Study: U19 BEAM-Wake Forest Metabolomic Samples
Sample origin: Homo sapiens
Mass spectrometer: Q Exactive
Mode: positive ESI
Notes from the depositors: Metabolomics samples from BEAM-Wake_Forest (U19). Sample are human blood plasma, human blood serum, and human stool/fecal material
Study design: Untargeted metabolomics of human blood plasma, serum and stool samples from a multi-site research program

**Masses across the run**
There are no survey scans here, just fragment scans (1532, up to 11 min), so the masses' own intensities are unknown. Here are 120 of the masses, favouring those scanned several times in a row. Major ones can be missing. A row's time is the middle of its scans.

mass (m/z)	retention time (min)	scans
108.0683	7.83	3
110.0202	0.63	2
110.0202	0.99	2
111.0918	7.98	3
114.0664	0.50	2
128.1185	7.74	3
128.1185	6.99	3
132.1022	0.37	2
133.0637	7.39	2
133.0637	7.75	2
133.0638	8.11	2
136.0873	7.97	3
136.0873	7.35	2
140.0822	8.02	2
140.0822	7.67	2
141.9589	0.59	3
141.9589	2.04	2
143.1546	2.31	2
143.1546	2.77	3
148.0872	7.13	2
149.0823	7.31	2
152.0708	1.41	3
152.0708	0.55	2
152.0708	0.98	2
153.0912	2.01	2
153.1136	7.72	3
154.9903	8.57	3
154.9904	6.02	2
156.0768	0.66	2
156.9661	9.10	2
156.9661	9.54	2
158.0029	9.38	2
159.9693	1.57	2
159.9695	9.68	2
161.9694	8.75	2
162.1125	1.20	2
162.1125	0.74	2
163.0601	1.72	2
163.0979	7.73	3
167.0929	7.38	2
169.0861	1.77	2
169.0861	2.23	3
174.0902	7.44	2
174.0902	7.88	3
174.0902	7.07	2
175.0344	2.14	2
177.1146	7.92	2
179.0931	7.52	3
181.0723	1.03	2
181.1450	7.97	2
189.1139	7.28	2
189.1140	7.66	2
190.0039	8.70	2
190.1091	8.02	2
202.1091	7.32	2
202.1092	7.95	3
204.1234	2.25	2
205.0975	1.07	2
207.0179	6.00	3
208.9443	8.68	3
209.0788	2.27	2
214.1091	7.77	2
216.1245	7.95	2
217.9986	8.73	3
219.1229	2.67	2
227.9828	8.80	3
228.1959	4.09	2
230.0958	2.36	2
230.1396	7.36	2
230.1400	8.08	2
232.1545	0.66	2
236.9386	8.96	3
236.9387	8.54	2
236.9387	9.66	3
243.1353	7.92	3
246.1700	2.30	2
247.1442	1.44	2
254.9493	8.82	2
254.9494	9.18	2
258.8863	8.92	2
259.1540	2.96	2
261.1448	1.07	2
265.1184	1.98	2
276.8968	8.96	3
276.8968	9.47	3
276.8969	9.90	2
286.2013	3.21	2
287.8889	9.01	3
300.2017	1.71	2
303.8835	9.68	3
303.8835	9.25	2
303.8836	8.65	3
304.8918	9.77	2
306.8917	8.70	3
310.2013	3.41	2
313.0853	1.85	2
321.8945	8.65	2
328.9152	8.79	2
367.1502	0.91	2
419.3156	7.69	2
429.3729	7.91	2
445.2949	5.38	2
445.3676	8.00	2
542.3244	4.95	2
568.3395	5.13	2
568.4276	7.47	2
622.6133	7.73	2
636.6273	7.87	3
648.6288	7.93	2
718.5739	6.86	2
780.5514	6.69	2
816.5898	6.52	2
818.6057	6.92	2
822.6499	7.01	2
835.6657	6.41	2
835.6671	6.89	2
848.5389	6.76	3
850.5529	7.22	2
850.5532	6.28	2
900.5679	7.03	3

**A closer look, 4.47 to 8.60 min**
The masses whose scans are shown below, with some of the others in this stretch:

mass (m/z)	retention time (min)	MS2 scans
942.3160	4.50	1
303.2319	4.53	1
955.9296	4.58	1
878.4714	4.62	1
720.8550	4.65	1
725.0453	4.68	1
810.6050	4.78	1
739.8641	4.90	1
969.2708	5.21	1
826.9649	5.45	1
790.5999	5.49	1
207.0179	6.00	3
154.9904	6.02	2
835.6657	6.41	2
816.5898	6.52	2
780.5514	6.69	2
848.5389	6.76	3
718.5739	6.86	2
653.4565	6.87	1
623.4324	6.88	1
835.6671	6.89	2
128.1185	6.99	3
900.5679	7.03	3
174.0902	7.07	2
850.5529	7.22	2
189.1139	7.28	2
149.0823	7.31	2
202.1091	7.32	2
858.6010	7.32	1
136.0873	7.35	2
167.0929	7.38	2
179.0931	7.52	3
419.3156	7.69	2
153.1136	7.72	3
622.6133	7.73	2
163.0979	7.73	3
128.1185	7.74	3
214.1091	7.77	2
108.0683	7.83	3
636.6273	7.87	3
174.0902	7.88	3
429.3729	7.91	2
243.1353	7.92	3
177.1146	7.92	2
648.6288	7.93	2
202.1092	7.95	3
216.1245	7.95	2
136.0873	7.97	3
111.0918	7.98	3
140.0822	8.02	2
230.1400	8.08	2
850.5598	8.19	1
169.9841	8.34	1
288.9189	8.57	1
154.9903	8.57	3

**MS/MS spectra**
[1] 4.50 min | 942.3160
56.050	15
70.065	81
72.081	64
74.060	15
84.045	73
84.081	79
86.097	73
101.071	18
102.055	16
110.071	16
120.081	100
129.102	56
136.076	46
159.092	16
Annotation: By mass alone: 159.092 C10H11N2+, 136.076 C8H10NO+, 129.102 C6H13N2O+, 120.081 C8H10N+, 110.071 C5H8N3+, 102.055 C4H8NO2+, 101.071 C4H9N2O+, 86.097 C5H12N+, 84.081 C5H10N+, 84.045 C4H6NO+, 74.060 C3H8NO+, 72.081 C4H10N+, 70.065 C4H8N+, 56.050 C3H6N+. Often a marker: 159.092 (tryptophan immonium), 136.076 (tyrosine immonium), 120.081 (phenylalanine immonium); isomers are possible.

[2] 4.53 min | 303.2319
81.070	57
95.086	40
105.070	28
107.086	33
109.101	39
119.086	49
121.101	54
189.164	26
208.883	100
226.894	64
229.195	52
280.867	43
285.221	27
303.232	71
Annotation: Ion formula C20H31O2+; adduct and structure open.
Peaks: 81.070 C6H9+; 95.086 C7H11+; 105.070 C8H9+; 107.086 C8H11+; 109.101 C8H13+; 119.086 C9H11+; 121.101 C9H13+; 189.164 C14H21+; 229.195 C17H25+; 285.221 C20H29O+; 303.232 C20H31O2+ precursor

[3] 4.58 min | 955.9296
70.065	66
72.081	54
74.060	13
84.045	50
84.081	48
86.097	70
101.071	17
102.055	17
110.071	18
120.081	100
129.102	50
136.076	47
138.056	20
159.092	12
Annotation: By mass alone: 159.092 C10H11N2+, 138.056 C7H8NO2+, 136.076 C8H10NO+, 129.102 C6H13N2O+, 120.081 C8H10N+, 110.071 C5H8N3+, 102.055 C4H8NO2+, 101.071 C4H9N2O+, 86.097 C5H12N+, 84.081 C5H10N+, 84.045 C4H6NO+, 74.060 C3H8NO+, 72.081 C4H10N+, 70.065 C4H8N+. Often a marker: 136.076 (tyrosine immonium), 120.081 (phenylalanine immonium), 110.071 (histidine immonium); isomers are possible.

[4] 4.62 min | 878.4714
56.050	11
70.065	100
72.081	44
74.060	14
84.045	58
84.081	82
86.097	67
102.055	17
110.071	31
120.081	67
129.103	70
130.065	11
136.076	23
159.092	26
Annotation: By mass alone: 159.092 C10H11N2+, 136.076 C8H10NO+, 130.065 C9H8N+, 129.103 C6H13N2O+, 120.081 C8H10N+, 110.071 C5H8N3+, 102.055 C4H8NO2+, 86.097 C5H12N+, 84.081 C5H10N+, 84.045 C4H6NO+, 74.060 C3H8NO+, 72.081 C4H10N+, 70.065 C4H8N+, 56.050 C3H6N+. Often a marker: 159.092 (tryptophan immonium), 136.076 (tyrosine immonium), 120.081 (phenylalanine immonium); isomers are possible.

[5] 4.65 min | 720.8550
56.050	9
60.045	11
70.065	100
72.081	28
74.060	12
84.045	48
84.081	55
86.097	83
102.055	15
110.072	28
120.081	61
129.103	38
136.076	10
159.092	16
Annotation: Ranked ion formulas (unconfirmed): C14H17BrCl2KN2O20+, score 0.66. Top candidate: [M+K]+ of C14H17BrCl2N2O20. If C14H17BrCl2KN2O20+: fragment formulas: 136.076 C8H10NO+, 129.103 C6H13N2O+, 120.081 C8H10N+, 102.055 C4H8NO2+, 86.097 C5H12N+, 84.081 C5H10N+, 84.045 C4H6NO+, 74.060 C3H8NO+, 72.081 C4H10N+, 70.065 C4H8N+, 60.045 C2H6NO+, 56.050 C3H6N+.

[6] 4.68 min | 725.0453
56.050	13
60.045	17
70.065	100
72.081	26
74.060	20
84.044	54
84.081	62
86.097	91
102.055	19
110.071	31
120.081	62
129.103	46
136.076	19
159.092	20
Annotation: By mass alone: 159.092 C10H11N2+, 136.076 C8H10NO+, 129.103 C6H13N2O+, 120.081 C8H10N+, 110.071 C5H8N3+, 102.055 C4H8NO2+, 86.097 C5H12N+, 84.081 C5H10N+, 84.044 C4H6NO+, 74.060 C3H8NO+, 72.081 C4H10N+, 70.065 C4H8N+, 60.045 C2H6NO+, 56.050 C3H6N+. Often a marker: 159.092 (tryptophan immonium), 136.076 (tyrosine immonium), 120.081 (phenylalanine immonium); isomers are possible.

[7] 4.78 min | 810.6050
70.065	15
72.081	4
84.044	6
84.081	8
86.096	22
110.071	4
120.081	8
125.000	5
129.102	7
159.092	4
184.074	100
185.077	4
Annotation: By mass alone: 129.102 C6H13N2O+, 120.081 C8H10N+, 86.096 C5H12N+, 84.081 C5H10N+, 84.044 C4H6NO+, 70.065 C4H8N+.

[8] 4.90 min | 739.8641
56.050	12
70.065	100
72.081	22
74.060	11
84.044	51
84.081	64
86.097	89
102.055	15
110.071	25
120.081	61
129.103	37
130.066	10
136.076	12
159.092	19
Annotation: By mass alone: 159.092 C10H11N2+, 136.076 C8H10NO+, 130.066 C9H8N+, 129.103 C6H13N2O+, 120.081 C8H10N+, 110.071 C5H8N3+, 102.055 C4H8NO2+, 86.097 C5H12N+, 84.081 C5H10N+, 84.044 C4H6NO+, 74.060 C3H8NO+, 72.081 C4H10N+, 70.065 C4H8N+, 56.050 C3H6N+. Often a marker: 159.092 (tryptophan immonium), 120.081 (phenylalanine immonium), 110.071 (histidine immonium); isomers are possible.

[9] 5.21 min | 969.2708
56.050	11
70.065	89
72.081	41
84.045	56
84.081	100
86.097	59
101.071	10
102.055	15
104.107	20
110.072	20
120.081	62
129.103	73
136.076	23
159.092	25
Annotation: By mass alone: 159.092 C10H11N2+, 136.076 C8H10NO+, 129.103 C6H13N2O+, 120.081 C8H10N+, 110.072 C5H8N3+, 104.107 C5H14NO+, 102.055 C4H8NO2+, 101.071 C4H9N2O+, 86.097 C5H12N+, 84.081 C5H10N+, 84.045 C4H6NO+, 72.081 C4H10N+, 70.065 C4H8N+, 56.050 C3H6N+. Often a marker: 159.092 (tryptophan immonium), 136.076 (tyrosine immonium), 120.081 (phenylalanine immonium); isomers are possible.

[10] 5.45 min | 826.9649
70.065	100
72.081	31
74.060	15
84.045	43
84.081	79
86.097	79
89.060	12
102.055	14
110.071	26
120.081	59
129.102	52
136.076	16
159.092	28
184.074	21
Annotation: By mass alone: 159.092 C10H11N2+, 136.076 C8H10NO+, 129.102 C6H13N2O+, 120.081 C8H10N+, 110.071 C5H8N3+, 102.055 C4H8NO2+, 89.060 C4H9O2+, 86.097 C5H12N+, 84.081 C5H10N+, 84.045 C4H6NO+, 74.060 C3H8NO+, 72.081 C4H10N+, 70.065 C4H8N+. Often a marker: 159.092 (tryptophan immonium), 136.076 (tyrosine immonium), 120.081 (phenylalanine immonium); isomers are possible.

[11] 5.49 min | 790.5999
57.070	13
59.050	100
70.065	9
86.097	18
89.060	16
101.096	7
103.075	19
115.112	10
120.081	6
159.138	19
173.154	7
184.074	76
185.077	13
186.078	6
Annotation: By mass alone: 173.154 C10H21O2+, 159.138 C9H19O2+, 120.081 C8H10N+, 115.112 C7H15O+, 103.075 C5H11O2+, 101.096 C6H13O+, 89.060 C4H9O2+, 86.097 C5H12N+, 70.065 C4H8N+, 59.050 C3H7O+, 57.070 C4H9+. Often a marker: 89.060 (polyethylene glycol unit); isomers are possible.

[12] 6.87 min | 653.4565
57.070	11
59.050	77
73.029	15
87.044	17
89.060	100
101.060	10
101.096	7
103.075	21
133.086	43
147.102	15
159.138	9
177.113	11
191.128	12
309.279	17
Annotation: By mass alone: 159.138 C9H19O2+, 147.102 C7H15O3+, 133.086 C6H13O3+, 103.075 C5H11O2+, 101.096 C6H13O+, 101.060 C5H9O2+, 89.060 C4H9O2+, 87.044 C4H7O2+, 73.029 C3H5O2+, 59.050 C3H7O+, 57.070 C4H9+. Often a marker: 133.086 (polyethylene glycol unit), 89.060 (polyethylene glycol unit); isomers are possible.

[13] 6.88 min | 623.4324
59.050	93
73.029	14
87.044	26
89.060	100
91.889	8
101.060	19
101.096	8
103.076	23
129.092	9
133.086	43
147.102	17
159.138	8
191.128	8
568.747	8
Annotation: By mass alone: 159.138 C9H19O2+, 147.102 C7H15O3+, 133.086 C6H13O3+, 129.092 C7H13O2+, 103.076 C5H11O2+, 101.096 C6H13O+, 101.060 C5H9O2+, 89.060 C4H9O2+, 87.044 C4H7O2+, 73.029 C3H5O2+, 59.050 C3H7O+. Often a marker: 133.086 (polyethylene glycol unit), 89.060 (polyethylene glycol unit); isomers are possible.

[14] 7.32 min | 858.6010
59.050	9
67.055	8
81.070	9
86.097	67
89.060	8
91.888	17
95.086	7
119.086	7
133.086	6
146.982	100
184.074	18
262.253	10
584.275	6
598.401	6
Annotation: Best ion formula, uncertain: C50H85NO8P+. Some main peaks are unassigned, so the spectrum may be mixed.

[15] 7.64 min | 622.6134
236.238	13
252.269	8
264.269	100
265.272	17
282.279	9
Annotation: Lipid: Cer 18:1;O2/22:0 (C40H79NO3, [M+H]+).
Peaks: 236.238 C16H30N+; 252.269 C17H34N+; 264.269 C18H34N+; 282.279 C18H36NO+

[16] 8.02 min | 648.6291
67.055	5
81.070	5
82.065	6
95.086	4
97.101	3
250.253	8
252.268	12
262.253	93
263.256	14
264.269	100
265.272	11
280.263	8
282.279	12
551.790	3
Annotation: Lipid: Cer 42:2;O2 (C42H81NO3, [M+H]+).
Peaks: 67.055 C5H7+; 81.070 C6H9+; 82.065 C5H8N+; 250.253 C17H32N+; 252.268 C17H34N+; 262.253 C18H32N+; 264.269 C18H34N+; 280.263 C18H34NO+; 282.279 C18H36NO+

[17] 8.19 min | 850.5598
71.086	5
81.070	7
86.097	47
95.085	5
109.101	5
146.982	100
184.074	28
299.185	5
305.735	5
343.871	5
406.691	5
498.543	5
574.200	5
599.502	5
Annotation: By mass alone: 109.101 C8H13+, 95.085 C7H11+, 86.097 C5H12N+, 81.070 C6H9+, 71.086 C5H11+.

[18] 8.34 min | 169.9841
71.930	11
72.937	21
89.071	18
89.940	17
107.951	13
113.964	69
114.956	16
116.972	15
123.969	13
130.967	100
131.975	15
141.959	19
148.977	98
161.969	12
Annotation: Likely inorganic or metal-containing ion.

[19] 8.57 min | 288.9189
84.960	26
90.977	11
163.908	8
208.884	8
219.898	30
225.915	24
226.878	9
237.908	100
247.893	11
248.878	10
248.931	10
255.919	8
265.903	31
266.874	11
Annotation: Likely inorganic or metal-containing ion.

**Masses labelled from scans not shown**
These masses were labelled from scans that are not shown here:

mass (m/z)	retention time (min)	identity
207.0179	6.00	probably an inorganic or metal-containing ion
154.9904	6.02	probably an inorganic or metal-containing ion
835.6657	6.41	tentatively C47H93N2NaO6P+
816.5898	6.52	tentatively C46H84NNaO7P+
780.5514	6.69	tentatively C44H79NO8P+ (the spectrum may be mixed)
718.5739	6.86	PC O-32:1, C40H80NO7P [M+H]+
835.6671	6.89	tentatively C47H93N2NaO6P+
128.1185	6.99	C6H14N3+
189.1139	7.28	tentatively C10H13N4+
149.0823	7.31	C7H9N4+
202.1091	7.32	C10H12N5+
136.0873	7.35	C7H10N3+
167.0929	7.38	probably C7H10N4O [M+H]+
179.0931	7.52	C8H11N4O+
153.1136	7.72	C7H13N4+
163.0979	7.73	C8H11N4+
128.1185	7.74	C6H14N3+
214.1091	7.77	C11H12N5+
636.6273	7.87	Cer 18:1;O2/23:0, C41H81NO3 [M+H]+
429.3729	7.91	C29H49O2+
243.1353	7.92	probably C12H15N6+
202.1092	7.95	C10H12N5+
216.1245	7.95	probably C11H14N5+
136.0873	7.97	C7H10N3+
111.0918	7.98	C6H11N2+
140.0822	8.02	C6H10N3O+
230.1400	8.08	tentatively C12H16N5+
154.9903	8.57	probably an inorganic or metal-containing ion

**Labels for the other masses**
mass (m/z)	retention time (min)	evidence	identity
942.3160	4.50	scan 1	unassigned
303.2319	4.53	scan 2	C20H31O2+
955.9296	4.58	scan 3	unassigned
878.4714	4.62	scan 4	unassigned
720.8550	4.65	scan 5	unassigned
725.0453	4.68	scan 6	unassigned
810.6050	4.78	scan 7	unassigned
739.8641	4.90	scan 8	unassigned
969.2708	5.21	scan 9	unassigned
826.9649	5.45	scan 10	unassigned
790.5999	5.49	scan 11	unassigned
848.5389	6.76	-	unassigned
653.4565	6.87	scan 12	unassigned
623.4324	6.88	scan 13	unassigned
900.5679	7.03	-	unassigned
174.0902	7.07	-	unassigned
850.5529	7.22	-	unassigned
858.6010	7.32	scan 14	tentatively C50H85NO8P+ (the spectrum may be mixed)
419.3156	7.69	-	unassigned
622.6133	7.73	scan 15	Cer 18:1;O2/22:0, C40H79NO3 [M+H]+
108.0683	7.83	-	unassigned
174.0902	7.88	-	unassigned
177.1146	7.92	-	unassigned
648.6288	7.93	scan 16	Cer 42:2;O2, C42H81NO3 [M+H]+
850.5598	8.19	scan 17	unassigned
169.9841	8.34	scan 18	probably an inorganic or metal-containing ion
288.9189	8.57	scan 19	probably an inorganic or metal-containing ion